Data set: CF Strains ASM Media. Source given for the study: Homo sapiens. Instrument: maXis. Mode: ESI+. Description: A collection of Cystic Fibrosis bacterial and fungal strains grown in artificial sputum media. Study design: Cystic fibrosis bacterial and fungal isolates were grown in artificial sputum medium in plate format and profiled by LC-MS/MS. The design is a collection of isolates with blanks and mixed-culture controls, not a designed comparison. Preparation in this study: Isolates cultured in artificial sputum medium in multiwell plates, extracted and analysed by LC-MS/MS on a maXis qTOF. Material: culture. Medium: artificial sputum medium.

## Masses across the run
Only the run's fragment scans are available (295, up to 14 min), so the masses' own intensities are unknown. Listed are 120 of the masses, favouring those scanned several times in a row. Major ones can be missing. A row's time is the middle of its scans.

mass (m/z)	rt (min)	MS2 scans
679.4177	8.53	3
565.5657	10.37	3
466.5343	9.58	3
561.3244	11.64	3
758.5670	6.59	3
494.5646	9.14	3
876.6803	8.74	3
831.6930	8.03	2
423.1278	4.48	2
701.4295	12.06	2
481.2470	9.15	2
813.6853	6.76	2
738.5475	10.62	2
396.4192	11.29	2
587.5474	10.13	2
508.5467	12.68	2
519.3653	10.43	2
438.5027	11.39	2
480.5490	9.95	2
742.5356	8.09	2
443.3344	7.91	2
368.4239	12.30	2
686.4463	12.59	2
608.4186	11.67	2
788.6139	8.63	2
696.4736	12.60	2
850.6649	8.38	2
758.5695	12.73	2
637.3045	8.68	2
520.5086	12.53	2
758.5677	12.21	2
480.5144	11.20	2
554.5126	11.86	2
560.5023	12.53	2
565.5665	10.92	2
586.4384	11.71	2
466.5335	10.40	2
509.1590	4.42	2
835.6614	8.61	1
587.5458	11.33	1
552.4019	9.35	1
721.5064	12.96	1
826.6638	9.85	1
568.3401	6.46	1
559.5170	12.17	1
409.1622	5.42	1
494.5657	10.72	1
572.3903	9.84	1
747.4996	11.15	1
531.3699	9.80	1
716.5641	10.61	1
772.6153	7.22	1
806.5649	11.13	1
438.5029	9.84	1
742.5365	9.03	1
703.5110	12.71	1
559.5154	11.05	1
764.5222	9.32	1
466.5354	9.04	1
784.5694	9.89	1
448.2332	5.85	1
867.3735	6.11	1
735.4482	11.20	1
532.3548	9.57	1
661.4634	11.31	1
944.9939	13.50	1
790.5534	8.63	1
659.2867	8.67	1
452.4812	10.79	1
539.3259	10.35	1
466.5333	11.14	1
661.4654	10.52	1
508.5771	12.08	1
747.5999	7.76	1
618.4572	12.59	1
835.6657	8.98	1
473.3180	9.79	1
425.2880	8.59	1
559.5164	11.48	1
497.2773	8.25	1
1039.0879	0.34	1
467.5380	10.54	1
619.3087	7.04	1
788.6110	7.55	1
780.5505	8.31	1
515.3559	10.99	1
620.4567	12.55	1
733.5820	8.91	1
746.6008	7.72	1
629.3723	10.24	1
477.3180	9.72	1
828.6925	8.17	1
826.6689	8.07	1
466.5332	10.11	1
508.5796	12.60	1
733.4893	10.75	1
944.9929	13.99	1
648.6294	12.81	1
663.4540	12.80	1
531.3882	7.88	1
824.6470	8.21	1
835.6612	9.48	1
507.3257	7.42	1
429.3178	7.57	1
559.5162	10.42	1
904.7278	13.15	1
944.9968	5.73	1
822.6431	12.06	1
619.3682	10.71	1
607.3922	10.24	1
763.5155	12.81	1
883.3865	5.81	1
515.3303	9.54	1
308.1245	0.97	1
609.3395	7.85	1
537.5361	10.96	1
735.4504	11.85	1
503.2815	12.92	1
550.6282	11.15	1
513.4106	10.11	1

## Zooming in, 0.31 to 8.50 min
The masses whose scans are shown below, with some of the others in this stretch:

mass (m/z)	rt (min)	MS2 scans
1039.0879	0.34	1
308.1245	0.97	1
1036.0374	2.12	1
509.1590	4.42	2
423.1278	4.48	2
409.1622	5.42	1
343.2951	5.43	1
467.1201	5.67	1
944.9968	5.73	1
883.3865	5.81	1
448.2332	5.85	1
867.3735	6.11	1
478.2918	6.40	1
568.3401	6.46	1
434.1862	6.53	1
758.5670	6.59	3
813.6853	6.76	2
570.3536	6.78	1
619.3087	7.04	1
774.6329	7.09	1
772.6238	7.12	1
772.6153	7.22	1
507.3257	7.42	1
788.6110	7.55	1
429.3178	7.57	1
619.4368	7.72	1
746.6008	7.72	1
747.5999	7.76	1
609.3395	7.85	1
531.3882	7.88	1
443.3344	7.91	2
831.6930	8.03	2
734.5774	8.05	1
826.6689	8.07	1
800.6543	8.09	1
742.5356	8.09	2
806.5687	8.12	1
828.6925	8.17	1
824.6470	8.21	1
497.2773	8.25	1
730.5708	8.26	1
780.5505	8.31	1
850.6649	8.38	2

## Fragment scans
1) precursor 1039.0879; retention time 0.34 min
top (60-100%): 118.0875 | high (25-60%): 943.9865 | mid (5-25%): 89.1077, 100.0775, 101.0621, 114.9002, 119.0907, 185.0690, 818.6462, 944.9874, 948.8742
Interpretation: Low-mass fragments fit 118.0875 C5H12NO2+, 89.1077 C4H13N2+. No formula scored well. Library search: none.

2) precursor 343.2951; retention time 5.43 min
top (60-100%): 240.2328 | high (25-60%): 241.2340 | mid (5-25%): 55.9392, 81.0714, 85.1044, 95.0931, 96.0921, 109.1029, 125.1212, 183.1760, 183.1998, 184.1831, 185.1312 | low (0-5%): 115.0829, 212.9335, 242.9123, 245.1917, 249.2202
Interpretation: The ion is C19H39N2O3+. (p = 1.00) Class: Carboxylic acids and derivatives.

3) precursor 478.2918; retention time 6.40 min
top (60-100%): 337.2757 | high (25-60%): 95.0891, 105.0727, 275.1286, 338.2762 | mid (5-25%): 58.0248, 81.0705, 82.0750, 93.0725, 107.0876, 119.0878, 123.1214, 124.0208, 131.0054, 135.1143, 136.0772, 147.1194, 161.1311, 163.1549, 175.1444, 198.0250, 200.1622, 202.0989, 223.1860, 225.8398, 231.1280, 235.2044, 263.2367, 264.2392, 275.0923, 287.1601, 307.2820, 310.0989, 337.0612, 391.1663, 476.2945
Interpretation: Level 3: LPE 18:2 | C23H44NO7P | [M+H]+.

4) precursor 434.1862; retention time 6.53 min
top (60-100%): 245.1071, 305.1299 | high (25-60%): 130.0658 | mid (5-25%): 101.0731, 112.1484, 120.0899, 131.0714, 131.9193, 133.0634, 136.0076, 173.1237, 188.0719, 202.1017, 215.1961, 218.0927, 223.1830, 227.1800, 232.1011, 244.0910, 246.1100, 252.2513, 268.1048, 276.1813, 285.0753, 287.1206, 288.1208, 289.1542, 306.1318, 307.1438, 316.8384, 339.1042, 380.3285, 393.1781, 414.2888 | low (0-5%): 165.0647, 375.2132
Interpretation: Low-mass fragments fit 130.0658 C9H8N+. Commonly read as 130.0658 (indole methylene), though other structures fit. No formula scored well. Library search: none.

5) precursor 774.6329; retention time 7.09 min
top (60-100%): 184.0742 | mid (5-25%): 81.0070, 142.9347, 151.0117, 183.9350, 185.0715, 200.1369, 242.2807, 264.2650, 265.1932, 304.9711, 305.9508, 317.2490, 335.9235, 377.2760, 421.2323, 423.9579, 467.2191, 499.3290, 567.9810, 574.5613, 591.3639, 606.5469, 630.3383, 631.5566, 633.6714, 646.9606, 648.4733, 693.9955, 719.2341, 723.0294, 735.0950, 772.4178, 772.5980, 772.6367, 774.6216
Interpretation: ether phosphatidylcholine; PC O-36:1; C44H88NO7P; [M+H]+.

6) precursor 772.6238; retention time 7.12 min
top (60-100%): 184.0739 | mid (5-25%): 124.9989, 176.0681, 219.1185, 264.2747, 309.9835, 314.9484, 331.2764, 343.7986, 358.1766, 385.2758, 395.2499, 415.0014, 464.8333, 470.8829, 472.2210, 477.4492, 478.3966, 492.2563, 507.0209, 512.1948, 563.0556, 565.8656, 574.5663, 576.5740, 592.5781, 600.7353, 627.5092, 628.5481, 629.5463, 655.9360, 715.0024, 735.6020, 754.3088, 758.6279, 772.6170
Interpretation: Lipid: PC O-36:2 (C44H86NO7P, [M+H]+).

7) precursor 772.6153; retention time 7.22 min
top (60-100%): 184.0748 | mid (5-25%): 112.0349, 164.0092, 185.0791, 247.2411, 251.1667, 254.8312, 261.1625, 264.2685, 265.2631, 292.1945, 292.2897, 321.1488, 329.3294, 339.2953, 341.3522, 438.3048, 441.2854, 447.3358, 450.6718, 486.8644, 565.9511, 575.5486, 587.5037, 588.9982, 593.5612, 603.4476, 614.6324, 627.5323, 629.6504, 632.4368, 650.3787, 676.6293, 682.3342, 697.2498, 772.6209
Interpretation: Best ion formula, uncertain: C44H87NO7P+. (p = 0.81) Class: Glycerophospholipids. This scan alone may not settle the call.

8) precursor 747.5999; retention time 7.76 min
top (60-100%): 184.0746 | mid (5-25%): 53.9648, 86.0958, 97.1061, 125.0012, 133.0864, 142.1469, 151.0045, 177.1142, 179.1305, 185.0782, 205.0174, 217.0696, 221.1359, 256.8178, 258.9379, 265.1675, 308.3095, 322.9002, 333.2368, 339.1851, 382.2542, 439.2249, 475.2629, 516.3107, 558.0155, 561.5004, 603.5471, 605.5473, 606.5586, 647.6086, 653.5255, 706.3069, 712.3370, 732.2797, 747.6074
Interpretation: Best ion formula, uncertain: C41H84N2O7P+. (p = 0.74)

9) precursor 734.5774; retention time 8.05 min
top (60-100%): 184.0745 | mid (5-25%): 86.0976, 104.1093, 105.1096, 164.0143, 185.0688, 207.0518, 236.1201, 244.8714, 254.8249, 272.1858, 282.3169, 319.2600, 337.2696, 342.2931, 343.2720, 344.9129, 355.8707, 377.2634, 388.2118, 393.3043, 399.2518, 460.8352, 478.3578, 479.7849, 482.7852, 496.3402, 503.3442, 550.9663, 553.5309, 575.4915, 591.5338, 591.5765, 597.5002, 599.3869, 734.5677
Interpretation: Low-mass fragments fit 86.0976 C5H12N+. Candidate ion formulas, none certain: C40H80NO10+ 0.18. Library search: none.

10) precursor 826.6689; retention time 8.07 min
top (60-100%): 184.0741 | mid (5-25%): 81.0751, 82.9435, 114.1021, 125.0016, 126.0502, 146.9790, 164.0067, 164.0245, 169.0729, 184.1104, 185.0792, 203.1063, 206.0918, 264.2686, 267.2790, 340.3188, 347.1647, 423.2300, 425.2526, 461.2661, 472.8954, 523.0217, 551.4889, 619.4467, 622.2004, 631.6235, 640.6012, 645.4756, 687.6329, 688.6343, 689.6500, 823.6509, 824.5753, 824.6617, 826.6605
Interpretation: Probably PC O-40:3, C48H92NO7P, as [M+H]+. (p = 0.70)

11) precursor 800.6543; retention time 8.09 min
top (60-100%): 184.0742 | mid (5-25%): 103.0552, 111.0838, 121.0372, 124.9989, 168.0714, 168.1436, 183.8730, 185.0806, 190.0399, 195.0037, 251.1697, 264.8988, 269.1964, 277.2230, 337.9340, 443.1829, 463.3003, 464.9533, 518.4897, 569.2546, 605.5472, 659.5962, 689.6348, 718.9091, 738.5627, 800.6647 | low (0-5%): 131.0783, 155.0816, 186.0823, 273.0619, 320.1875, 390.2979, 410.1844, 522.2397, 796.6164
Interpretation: Lipid: PC O-38:2 (C46H90NO7P, [M+H]+).

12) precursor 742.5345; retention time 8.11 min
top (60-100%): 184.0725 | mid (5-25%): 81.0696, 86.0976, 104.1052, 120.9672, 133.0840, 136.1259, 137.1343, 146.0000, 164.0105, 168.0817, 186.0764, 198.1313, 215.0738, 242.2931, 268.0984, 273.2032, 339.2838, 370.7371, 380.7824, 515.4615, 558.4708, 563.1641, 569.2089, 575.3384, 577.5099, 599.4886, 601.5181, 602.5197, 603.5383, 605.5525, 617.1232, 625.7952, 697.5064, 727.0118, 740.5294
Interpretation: Precursor loses C2H8NO4P to 601.5181. Best ion formula, uncertain: C41H77NO8P+. (p = 0.57)

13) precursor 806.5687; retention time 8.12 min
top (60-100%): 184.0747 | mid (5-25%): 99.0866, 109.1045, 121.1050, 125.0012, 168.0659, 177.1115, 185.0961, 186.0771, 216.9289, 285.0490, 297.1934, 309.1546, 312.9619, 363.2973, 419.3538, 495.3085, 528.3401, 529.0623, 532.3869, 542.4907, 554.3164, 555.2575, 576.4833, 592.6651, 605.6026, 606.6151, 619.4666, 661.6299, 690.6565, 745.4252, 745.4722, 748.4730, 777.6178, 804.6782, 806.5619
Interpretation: Level 3: PC 38:6 | C46H80NO8P | [M+H]+.

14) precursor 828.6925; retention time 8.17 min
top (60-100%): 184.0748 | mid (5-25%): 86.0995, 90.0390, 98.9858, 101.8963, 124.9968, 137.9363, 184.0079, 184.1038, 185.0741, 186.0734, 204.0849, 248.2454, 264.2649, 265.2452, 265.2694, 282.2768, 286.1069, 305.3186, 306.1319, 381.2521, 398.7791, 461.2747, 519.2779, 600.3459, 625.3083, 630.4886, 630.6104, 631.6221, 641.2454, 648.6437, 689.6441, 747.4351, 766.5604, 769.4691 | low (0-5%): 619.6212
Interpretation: Best ion formula, uncertain: C47H95N3O6P+. (p = 0.57)

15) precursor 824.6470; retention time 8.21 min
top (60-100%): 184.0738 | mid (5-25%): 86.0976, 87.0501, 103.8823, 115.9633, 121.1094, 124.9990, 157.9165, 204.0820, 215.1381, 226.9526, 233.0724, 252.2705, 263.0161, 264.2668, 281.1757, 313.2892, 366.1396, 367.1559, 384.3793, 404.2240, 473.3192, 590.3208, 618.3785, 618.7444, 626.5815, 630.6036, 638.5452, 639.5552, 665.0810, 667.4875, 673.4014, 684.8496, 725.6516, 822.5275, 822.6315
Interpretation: Tentatively the lipid PC O-40:4 (C48H90NO7P, [M+H]+). This scan alone may not settle the call. (p = 0.51)

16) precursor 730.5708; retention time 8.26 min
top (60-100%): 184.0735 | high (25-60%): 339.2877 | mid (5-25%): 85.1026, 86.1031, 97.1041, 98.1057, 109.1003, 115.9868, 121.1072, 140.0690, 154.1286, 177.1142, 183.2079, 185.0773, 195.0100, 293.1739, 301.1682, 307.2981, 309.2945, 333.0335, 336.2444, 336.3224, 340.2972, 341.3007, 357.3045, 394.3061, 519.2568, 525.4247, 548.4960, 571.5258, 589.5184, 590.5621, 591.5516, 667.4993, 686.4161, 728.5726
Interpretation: Best ion formula, uncertain: C41H81NO7P+.

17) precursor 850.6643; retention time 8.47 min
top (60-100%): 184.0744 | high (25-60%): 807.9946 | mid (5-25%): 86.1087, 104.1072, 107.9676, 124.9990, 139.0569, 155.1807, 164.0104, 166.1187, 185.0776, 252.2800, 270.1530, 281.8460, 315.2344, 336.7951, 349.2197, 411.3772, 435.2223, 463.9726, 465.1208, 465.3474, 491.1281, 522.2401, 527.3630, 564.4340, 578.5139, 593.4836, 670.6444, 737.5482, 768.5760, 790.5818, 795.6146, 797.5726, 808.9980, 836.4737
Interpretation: ether phosphatidylcholine; PC O-42:5; C50H92NO7P; [M+H]+.

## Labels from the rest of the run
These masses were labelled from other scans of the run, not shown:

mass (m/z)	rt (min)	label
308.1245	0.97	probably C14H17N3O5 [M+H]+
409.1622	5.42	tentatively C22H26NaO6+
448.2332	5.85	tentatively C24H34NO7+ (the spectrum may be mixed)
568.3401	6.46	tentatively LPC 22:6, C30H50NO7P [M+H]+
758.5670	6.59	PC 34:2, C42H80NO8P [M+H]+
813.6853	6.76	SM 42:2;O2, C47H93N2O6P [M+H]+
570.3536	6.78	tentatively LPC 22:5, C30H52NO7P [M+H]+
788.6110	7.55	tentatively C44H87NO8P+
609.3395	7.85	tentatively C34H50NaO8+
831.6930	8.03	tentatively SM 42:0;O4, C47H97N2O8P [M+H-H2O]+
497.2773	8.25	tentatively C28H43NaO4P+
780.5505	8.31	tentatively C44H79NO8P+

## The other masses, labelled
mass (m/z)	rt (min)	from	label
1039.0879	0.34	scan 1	unknown
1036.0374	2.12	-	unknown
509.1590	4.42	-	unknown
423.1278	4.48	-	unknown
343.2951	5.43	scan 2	C19H39N2O3+
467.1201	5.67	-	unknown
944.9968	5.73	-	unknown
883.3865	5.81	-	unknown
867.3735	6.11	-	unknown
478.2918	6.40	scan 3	LPE 18:2, C23H44NO7P [M+H]+
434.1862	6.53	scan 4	unknown
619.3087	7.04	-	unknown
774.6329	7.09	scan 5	PC O-36:1, C44H88NO7P [M+H]+
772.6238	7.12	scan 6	PC O-36:2, C44H86NO7P [M+H]+
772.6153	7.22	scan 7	tentatively C44H87NO7P+
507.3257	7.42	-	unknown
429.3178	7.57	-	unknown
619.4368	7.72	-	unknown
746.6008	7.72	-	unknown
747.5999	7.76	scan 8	tentatively C41H84N2O7P+
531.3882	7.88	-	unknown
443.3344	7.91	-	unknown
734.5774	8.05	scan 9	unknown
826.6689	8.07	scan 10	likely PC O-40:3, C48H92NO7P [M+H]+
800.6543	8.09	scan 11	PC O-38:2, C46H90NO7P [M+H]+
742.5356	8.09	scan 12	tentatively C41H77NO8P+
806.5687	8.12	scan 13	PC 38:6, C46H80NO8P [M+H]+
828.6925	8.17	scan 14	tentatively C47H95N3O6P+
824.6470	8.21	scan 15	tentatively PC O-40:4, C48H90NO7P [M+H]+
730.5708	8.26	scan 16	tentatively C41H81NO7P+
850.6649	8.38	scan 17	PC O-42:5, C50H92NO7P [M+H]+